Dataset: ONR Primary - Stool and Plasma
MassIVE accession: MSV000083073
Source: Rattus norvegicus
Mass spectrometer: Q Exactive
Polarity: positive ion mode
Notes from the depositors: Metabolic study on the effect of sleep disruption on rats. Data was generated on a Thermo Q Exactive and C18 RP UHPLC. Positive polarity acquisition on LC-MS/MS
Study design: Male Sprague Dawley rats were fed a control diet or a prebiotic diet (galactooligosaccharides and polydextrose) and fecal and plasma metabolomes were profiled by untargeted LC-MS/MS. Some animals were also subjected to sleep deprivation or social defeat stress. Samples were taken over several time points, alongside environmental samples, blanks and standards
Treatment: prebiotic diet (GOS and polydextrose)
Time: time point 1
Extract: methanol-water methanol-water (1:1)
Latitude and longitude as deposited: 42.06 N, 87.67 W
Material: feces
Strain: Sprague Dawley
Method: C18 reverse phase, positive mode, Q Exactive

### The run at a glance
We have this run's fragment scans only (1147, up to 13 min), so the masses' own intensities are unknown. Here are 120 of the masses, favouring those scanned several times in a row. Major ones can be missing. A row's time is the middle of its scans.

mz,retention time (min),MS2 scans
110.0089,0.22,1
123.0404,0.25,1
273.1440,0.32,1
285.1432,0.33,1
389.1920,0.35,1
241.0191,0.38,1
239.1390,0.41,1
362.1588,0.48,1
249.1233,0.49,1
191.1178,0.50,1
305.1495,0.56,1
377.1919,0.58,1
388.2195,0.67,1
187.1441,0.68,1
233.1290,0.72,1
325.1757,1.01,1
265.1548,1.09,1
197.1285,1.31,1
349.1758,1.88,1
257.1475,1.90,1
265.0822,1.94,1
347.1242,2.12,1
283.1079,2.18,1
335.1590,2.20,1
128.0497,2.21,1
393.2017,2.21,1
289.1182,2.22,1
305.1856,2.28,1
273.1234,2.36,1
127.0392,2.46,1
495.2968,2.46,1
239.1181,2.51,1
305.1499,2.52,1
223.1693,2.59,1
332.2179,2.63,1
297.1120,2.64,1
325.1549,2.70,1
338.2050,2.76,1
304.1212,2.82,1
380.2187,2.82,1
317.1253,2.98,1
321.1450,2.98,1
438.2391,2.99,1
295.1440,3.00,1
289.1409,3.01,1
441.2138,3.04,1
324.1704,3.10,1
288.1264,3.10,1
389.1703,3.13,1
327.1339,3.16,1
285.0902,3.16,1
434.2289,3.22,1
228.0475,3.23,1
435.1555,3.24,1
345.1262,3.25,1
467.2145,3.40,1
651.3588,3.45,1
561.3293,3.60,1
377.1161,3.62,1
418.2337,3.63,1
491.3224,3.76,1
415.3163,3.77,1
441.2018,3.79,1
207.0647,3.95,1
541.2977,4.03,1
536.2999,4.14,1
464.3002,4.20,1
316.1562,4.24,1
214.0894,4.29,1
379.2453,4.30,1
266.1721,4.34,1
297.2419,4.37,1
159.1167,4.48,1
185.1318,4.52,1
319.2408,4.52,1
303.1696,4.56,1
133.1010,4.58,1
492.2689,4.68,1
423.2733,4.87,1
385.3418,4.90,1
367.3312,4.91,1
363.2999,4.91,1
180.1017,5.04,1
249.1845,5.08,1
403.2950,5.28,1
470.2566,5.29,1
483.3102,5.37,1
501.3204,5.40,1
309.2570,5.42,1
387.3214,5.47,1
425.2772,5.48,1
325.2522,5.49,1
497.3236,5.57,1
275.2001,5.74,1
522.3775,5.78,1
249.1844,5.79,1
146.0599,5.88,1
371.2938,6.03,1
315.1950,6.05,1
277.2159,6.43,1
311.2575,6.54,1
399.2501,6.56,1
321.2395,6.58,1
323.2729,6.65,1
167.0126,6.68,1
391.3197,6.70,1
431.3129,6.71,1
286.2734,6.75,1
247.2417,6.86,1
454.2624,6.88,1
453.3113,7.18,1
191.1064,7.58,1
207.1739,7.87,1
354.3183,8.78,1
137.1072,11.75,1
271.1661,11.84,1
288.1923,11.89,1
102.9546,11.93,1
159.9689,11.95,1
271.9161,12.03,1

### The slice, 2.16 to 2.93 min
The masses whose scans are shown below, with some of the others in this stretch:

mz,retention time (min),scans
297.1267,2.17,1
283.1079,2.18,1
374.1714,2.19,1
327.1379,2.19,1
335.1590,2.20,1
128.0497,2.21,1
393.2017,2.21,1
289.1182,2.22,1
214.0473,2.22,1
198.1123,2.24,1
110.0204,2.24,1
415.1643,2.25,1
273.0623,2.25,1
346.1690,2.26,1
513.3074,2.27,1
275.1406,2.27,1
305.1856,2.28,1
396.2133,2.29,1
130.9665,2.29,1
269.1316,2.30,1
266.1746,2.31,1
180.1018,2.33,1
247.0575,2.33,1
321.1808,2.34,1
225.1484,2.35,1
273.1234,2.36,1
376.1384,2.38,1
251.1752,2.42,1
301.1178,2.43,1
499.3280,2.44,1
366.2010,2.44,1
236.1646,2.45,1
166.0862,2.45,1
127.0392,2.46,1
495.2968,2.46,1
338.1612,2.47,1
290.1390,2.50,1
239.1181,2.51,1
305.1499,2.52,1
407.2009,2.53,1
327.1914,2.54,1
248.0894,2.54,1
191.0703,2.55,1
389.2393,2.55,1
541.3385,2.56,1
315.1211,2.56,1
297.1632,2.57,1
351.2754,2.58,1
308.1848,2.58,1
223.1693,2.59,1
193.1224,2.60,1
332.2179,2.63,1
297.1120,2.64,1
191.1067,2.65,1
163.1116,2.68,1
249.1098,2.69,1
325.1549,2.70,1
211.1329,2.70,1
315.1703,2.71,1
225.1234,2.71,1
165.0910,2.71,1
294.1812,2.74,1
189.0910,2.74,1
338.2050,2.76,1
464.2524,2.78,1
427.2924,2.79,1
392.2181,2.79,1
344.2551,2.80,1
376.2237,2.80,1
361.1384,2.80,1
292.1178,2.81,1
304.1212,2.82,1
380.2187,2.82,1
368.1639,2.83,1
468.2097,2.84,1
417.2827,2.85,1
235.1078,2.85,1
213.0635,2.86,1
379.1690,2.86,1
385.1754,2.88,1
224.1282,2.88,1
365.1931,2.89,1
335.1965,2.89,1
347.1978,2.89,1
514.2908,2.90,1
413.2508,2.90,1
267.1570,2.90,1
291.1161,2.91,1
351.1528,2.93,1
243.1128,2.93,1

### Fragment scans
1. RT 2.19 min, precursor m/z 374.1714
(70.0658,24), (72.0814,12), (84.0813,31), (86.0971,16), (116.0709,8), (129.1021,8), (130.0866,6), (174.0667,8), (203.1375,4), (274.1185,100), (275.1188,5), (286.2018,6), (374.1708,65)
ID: By mass alone: 129.1021 C6H13N2O+, 86.0971 C5H12N+, 84.0813 C5H10N+, 72.0814 C4H10N+, 70.0658 C4H8N+. Commonly read as 86.0971 (leucine or isoleucine immonium), 84.0813 (lysine or pipecolate immonium), 70.0658 (proline immonium), though other structures fit. Tentative formulas, best first: C19H24N3O5+, score 0.23.

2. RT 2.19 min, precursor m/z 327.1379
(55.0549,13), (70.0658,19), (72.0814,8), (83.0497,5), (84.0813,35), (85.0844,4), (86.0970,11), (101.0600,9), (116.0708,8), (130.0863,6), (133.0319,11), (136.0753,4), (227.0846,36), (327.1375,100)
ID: By mass alone: 101.0600 C5H9O2+, 86.0970 C5H12N+, 84.0813 C5H10N+, 70.0658 C4H8N+, 55.0549 C4H7+. Commonly read as 86.0970 (leucine or isoleucine immonium), 84.0813 (lysine or pipecolate immonium), 70.0658 (proline immonium), though other structures fit.

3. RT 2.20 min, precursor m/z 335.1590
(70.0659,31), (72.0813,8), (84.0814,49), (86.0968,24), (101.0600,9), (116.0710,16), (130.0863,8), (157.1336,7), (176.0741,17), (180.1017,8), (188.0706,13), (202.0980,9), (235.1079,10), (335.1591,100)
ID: Best ion formula, uncertain: C17H23N2O5+. Estimated probability 0.80.

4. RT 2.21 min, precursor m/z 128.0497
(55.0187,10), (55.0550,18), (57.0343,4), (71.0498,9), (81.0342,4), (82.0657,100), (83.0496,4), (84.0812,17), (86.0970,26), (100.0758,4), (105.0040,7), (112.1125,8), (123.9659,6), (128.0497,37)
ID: Best ion formula, uncertain: C9H6N+. This ion alone may not settle the call. Much of the strong signal is not assigned to this ion.

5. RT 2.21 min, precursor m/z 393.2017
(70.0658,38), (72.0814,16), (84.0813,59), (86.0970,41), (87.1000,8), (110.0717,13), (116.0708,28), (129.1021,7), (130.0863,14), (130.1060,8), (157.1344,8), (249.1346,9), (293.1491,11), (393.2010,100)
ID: By mass alone: 116.0708 C5H10NO2+, 86.0970 C5H12N+, 84.0813 C5H10N+, 72.0814 C4H10N+, 70.0658 C4H8N+. Commonly read as 86.0970 (leucine or isoleucine immonium), 84.0813 (lysine or pipecolate immonium), 70.0658 (proline immonium), though other structures fit. Tentative formulas, best first: C20H29N2O6+, score 0.63. Top candidate: [M+H]+ of C20H28N2O6.

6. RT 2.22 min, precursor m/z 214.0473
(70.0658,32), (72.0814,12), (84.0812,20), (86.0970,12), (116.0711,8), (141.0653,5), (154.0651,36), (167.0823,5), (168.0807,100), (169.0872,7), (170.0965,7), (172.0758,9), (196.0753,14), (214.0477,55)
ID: Best ion formula, uncertain: C10H9NNaO3+. This ion alone may not settle the call. Much of the strong signal is not assigned to this ion.

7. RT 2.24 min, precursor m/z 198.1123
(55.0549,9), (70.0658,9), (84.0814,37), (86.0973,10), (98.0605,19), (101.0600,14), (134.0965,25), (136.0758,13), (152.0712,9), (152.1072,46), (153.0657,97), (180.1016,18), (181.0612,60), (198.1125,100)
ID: Precursor loses H2O to 180.1016, CH2O2 to 152.1072, CH2O2 + H2O to 134.0965. Composition C10H16NO3+; not identified further. Estimated probability 0.98.

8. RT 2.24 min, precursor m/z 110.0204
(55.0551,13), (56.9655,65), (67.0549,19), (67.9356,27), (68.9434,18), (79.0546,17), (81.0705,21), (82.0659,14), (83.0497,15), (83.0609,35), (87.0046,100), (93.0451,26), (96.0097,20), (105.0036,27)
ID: Reads as inorganic or metal-containing ion. This scan alone may not settle the call. Estimated probability 0.90.

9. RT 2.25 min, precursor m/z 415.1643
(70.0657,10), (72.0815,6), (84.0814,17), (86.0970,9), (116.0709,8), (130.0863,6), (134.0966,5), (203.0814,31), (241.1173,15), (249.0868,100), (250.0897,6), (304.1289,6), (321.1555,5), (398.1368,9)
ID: By mass alone: 130.0863 C6H12NO2+, 116.0709 C5H10NO2+, 86.0970 C5H12N+, 84.0814 C5H10N+, 70.0657 C4H8N+. Commonly read as 84.0814 (lysine or pipecolate immonium), though other structures fit.

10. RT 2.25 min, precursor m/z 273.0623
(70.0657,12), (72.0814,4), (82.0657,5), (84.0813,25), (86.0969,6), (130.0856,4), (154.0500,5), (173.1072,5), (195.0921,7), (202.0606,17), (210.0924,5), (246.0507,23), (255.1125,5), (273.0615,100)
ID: Best ion formula, uncertain: C12H9N4O4+. This scan alone may not settle the call.

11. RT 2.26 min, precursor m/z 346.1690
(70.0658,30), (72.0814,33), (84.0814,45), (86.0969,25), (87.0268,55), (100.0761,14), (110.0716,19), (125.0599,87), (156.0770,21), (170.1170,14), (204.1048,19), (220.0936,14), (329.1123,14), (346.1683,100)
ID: By mass alone: 125.0599 C7H9O2+, 86.0969 C5H12N+, 84.0814 C5H10N+, 72.0814 C4H10N+, 70.0658 C4H8N+. Commonly read as 86.0969 (leucine or isoleucine immonium), 84.0814 (lysine or pipecolate immonium), 70.0658 (proline immonium), though other structures fit.

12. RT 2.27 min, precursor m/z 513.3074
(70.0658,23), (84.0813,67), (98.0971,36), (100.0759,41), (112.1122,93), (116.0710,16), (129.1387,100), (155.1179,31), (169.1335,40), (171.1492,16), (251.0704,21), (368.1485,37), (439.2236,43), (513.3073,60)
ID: By mass alone: 169.1335 C9H17N2O+, 129.1387 C7H17N2+, 112.1122 C7H14N+, 100.0759 C5H10NO+, 84.0813 C5H10N+. Commonly read as 84.0813 (lysine or pipecolate immonium), though other structures fit.

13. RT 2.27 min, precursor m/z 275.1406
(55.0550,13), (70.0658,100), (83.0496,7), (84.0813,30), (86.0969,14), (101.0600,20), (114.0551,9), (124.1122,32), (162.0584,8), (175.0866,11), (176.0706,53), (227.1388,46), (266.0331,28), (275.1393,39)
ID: Ion C15H19N2O3+, likely [M+H]+ of C15H18N2O3; structure open. Estimated probability 0.71.

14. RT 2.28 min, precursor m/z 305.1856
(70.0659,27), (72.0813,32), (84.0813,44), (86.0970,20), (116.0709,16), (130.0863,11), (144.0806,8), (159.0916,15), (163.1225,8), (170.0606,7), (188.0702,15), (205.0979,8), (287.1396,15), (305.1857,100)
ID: Best ion formula, uncertain: C17H25N2O3+. This spectrum alone may not be enough to confirm it. Estimated probability 0.53.

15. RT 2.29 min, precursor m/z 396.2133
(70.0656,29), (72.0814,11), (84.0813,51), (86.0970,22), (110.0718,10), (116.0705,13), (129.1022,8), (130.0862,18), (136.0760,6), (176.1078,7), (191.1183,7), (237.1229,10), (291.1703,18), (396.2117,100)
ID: Ion C19H30N3O6+, likely [M+H]+ of C19H29N3O6; structure open. Estimated probability 0.75.

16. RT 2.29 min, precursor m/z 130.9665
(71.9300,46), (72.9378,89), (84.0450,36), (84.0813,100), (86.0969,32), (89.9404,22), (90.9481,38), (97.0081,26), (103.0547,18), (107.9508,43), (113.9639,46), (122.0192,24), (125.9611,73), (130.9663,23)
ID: Reads as inorganic or metal-containing ion. Estimated probability 0.80.

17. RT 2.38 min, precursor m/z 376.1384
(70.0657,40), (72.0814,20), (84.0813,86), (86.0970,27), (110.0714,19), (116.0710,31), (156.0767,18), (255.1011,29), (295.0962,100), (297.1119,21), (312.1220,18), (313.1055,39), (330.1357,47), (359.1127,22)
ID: Composition C19H22NO7+; not identified further. Estimated probability 0.98.

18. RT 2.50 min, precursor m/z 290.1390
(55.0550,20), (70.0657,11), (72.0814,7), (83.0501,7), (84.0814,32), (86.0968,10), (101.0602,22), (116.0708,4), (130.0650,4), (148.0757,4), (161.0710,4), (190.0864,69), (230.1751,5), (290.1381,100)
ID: Composition C16H20NO4+; not identified further. Estimated probability 0.99.

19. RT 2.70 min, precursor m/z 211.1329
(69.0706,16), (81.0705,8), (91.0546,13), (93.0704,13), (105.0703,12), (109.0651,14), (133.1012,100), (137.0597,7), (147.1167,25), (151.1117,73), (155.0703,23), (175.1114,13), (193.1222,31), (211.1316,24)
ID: C12H18O3, seen as [M+H]+. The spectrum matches Jasmonic acid, C(C(=O)O)C1CCC(=O)C1CC=CCC (MSI level 2). Compound class: Lipids and lipid-like molecules / Fatty Acyls.

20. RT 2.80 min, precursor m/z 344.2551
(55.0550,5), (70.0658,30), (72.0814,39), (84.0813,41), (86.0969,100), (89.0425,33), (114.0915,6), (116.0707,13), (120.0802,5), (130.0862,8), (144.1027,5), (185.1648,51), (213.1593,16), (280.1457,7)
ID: Ion C17H34N3O4+, likely [M+H]+ of C17H33N3O4; structure open. Estimated probability 0.93. Class: Polypeptides.

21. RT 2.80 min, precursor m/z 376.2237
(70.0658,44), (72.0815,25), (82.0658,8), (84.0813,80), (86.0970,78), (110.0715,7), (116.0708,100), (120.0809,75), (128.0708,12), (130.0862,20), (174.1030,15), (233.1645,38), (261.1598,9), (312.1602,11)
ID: Tentatively Leu-Phe-Pro, CC(C)CC(N)C(=O)NC(Cc1ccccc1)C(=O)N1CCCC1C(=O)O or a related isomer (C20H29N3O4, [M+H]+). Estimated probability 0.52.
Chance of each structure for C20H29N3O4 [M+H]+:
25% Leu-Phe-Pro, CC(C)CC(N)C(=O)NC(Cc1ccccc1)C(=O)N1CCCC1C(=O)O
9% Ile-Phe-Pro, CCC(C)C(N)C(=O)NC(Cc1ccccc1)C(=O)N1CCCC1C(=O)O
4% Phe-Leu-Pro, CC(C)CC(NC(=O)C(N)Cc1ccccc1)C(=O)N1CCCC1C(=O)O
4% Phe-Ile-Pro, CCC(C)C(NC(=O)C(N)Cc1ccccc1)C(=O)N1CCCC1C(=O)O
58% none of these

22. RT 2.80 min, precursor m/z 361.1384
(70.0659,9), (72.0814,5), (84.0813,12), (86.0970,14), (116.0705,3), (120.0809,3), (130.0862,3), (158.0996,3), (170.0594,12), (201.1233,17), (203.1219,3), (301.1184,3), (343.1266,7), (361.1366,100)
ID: Precursor loses C2H4O2 to 301.1184. By mass alone: 130.0862 C6H12NO2+, 116.0705 C5H10NO2+, 86.0970 C5H12N+, 84.0813 C5H10N+, 72.0814 C4H10N+. Commonly read as 86.0970 (leucine or isoleucine immonium), 84.0813 (lysine or pipecolate immonium), though other structures fit.

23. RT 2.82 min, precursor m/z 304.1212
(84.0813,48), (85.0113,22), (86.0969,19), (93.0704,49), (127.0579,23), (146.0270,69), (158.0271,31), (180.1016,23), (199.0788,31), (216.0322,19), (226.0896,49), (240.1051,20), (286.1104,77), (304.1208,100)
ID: Composition C13H22NO5S+; not identified further. Estimated probability 0.98.

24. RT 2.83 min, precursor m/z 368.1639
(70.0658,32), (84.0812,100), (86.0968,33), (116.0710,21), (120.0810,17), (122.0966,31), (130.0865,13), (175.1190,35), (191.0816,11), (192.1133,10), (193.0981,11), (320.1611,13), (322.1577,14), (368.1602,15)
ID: Precursor loses CH4S to 320.1611. By mass alone: 122.0966 C8H12N+, 116.0710 C5H10NO2+, 86.0968 C5H12N+, 84.0812 C5H10N+, 70.0658 C4H8N+. Commonly read as 86.0968 (leucine or isoleucine immonium), 84.0812 (lysine or pipecolate immonium), 70.0658 (proline immonium), though other structures fit.

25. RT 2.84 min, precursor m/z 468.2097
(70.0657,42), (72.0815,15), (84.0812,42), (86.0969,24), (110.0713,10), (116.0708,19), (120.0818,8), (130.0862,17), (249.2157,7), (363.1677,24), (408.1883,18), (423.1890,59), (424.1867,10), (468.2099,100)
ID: Precursor loses CH3NO to 423.1890. By mass alone: 130.0862 C6H12NO2+, 116.0708 C5H10NO2+, 86.0969 C5H12N+, 84.0812 C5H10N+, 70.0657 C4H8N+. Commonly read as 86.0969 (leucine or isoleucine immonium), 84.0812 (lysine or pipecolate immonium), 70.0657 (proline immonium), though other structures fit. Tentative formulas, best first: C21H26N9O4+, score 0.12.

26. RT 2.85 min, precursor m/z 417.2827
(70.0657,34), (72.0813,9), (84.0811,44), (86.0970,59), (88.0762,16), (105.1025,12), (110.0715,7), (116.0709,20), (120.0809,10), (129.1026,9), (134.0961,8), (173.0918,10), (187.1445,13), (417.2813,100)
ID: By mass alone: 116.0709 C5H10NO2+, 88.0762 C4H10NO+, 86.0970 C5H12N+, 84.0811 C5H10N+, 70.0657 C4H8N+. Commonly read as 86.0970 (leucine or isoleucine immonium), 84.0811 (lysine or pipecolate immonium), 70.0657 (proline immonium), though other structures fit.

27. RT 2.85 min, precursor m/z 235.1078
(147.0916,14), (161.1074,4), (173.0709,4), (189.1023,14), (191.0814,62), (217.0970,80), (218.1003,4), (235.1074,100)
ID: Precursor loses H2O to 217.0970, CH2O2 to 189.1023. [M+H]+ of C12H14N2O3; best candidate, uncertain: 4-(2-hydroxyethyl)-6,7-dimethyl-1H-quinoxaline-2,3-dione, Cc1cc2[nH]c(=O)c(=O)n(CCO)c2cc1C. Estimated probability 0.56.
Chance of each structure for C12H14N2O3 [M+H]+:
56% 4-(2-hydroxyethyl)-6,7-dimethyl-1H-quinoxaline-2,3-dione, Cc1cc2[nH]c(=O)c(=O)n(CCO)c2cc1C
44% none of these

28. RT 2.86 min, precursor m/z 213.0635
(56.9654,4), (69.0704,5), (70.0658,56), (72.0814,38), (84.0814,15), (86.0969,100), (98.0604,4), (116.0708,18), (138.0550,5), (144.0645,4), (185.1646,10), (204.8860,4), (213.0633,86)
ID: Best ion formula, uncertain: C10H10N2NaO2+. This ion alone may not settle the call.

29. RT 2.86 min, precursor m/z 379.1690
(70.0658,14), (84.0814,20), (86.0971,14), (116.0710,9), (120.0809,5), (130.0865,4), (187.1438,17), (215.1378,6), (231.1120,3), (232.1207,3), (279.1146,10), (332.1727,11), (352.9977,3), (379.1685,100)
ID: By mass alone: 120.0809 C8H10N+, 116.0710 C5H10NO2+, 86.0971 C5H12N+, 84.0814 C5H10N+, 70.0658 C4H8N+. Commonly read as 120.0809 (phenylalanine immonium), 86.0971 (leucine or isoleucine immonium), 84.0814 (lysine or pipecolate immonium), though other structures fit.

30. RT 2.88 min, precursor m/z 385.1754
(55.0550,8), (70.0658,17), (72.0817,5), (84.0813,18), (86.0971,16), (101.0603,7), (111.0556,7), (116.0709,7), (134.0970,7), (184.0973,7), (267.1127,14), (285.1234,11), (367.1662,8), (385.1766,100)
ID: C21H25N2O5+ fits the precursor's mass; [M+H]+ of C21H24N2O5. Structure not assigned.

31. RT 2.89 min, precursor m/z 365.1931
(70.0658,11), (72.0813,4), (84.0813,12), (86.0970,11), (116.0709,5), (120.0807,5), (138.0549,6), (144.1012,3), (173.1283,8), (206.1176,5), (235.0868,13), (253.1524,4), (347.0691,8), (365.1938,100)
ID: By mass alone: 138.0549 C7H8NO2+, 120.0807 C8H10N+, 86.0970 C5H12N+, 84.0813 C5H10N+, 70.0658 C4H8N+. Commonly read as 120.0807 (phenylalanine immonium), 86.0970 (leucine or isoleucine immonium), 84.0813 (lysine or pipecolate immonium), though other structures fit.

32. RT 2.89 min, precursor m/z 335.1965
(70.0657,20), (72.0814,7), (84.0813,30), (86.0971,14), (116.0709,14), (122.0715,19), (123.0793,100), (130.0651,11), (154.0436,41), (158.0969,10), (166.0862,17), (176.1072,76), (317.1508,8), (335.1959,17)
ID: Best ion formula, uncertain: C18H27N2O4+. This ion alone may not settle the call. Estimated probability 0.54.

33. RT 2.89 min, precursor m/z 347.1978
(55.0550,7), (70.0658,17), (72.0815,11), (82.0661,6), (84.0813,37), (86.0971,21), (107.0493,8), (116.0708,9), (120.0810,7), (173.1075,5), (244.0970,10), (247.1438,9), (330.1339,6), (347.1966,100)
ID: By mass alone: 116.0708 C5H10NO2+, 86.0971 C5H12N+, 84.0813 C5H10N+, 72.0815 C4H10N+, 70.0658 C4H8N+. Commonly read as 86.0971 (leucine or isoleucine immonium), 84.0813 (lysine or pipecolate immonium), 70.0658 (proline immonium), though other structures fit.

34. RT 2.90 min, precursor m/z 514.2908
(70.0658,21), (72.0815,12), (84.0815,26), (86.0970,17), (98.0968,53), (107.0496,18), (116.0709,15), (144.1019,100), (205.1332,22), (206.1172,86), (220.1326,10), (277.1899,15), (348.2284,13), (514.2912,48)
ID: By mass alone: 144.1019 C7H14NO2+, 107.0496 C7H7O+, 98.0968 C6H12N+, 84.0815 C5H10N+, 70.0658 C4H8N+. Commonly read as 84.0815 (lysine or pipecolate immonium), 70.0658 (proline immonium), though other structures fit. Tentative formulas, best first: C28H40N3O6+, score 0.24.

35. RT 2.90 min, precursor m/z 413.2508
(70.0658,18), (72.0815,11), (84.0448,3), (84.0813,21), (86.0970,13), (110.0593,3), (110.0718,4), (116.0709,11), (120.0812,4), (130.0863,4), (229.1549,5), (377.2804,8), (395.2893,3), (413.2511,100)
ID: By mass alone: 116.0709 C5H10NO2+, 86.0970 C5H12N+, 84.0813 C5H10N+, 72.0815 C4H10N+, 70.0658 C4H8N+. Commonly read as 86.0970 (leucine or isoleucine immonium), 84.0813 (lysine or pipecolate immonium), 70.0658 (proline immonium), though other structures fit.

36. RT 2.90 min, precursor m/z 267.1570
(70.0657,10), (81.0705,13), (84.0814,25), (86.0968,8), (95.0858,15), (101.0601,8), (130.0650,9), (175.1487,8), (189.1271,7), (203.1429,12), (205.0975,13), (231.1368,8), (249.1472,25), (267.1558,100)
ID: Precursor loses H2O to 249.1472, 2 H2O to 231.1368. By mass alone: 130.0650 C9H8N+, 95.0858 C7H11+, 84.0814 C5H10N+, 81.0705 C6H9+, 70.0657 C4H8N+. Commonly read as 130.0650 (indole methylene), 84.0814 (lysine or pipecolate immonium), 70.0657 (proline immonium), though other structures fit.

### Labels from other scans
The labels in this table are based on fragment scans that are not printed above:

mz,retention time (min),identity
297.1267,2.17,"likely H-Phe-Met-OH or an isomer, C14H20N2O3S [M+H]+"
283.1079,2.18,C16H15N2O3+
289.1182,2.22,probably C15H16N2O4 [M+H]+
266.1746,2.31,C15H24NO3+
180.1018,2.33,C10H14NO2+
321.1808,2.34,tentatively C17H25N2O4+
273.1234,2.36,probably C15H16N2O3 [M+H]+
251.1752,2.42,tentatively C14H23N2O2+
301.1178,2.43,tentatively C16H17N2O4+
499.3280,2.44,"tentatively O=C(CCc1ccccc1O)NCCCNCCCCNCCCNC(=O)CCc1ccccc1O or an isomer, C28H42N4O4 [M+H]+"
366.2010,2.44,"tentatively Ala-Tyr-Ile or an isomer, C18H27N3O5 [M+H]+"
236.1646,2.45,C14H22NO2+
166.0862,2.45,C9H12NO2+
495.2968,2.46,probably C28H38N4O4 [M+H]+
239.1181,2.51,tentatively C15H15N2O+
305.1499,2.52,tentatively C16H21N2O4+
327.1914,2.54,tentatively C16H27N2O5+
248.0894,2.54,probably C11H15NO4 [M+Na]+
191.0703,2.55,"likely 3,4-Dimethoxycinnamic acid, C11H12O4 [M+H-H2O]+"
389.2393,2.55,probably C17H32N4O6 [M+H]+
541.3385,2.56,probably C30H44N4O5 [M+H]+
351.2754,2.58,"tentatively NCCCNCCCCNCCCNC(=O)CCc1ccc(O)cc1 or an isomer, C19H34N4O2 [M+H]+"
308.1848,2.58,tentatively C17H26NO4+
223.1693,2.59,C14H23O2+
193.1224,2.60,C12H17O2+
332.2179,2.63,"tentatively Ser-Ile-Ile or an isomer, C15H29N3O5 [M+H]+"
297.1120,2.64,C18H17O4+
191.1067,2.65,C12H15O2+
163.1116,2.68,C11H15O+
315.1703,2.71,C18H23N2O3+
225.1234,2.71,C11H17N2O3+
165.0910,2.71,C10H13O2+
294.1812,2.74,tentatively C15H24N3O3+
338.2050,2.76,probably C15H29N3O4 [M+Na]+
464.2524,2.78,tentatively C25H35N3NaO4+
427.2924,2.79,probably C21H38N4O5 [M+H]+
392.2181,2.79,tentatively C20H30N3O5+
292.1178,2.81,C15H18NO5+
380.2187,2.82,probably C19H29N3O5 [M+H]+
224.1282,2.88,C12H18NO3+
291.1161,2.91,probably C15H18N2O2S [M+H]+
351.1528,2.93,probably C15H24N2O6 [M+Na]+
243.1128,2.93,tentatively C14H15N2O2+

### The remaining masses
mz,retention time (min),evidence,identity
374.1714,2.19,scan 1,unassigned
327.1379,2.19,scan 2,unassigned
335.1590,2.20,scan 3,tentatively C17H23N2O5+
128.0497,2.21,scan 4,tentatively C9H6N+ (the spectrum may be mixed)
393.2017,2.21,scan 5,unassigned
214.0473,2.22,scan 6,tentatively C10H9NNaO3+ (the spectrum may be mixed)
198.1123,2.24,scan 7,C10H16NO3+
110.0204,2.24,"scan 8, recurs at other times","probably an inorganic or metal-containing ion (perhaps background, or a peak's tail)"
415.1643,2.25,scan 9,unassigned
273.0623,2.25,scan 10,tentatively C12H9N4O4+
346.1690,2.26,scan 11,unassigned
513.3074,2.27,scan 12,unassigned
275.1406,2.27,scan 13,probably C15H18N2O3 [M+H]+
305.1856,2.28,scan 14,tentatively C17H25N2O3+
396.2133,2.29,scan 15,probably C19H29N3O6 [M+H]+
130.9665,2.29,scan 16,probably an inorganic or metal-containing ion
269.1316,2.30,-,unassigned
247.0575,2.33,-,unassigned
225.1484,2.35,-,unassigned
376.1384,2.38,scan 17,C19H22NO7+
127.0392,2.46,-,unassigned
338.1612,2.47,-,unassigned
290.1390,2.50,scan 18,C16H20NO4+
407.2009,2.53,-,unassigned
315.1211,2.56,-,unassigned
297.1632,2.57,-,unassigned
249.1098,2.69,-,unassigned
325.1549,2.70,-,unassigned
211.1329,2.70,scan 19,"putatively Jasmonic acid, C12H18O3 [M+H]+"
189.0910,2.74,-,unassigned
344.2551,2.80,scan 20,probably C17H33N3O4 [M+H]+
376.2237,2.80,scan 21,"tentatively Leu-Phe-Pro or an isomer, C20H29N3O4 [M+H]+"
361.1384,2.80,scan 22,unassigned
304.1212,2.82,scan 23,C13H22NO5S+
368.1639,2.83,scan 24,unassigned
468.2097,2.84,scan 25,unassigned
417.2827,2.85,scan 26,unassigned
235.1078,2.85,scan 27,"tentatively 4-(2-hydroxyethyl)-6,7-dimethyl-1H-quinoxaline-2,3-dione, C12H14N2O3 [M+H]+"
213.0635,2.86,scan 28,tentatively C10H10N2NaO2+
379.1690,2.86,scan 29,unassigned
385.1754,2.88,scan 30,probably C21H24N2O5 [M+H]+
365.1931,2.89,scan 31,unassigned
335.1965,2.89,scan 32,tentatively C18H27N2O4+
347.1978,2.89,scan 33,unassigned
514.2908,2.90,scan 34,unassigned
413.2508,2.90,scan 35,unassigned
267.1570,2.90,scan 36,unassigned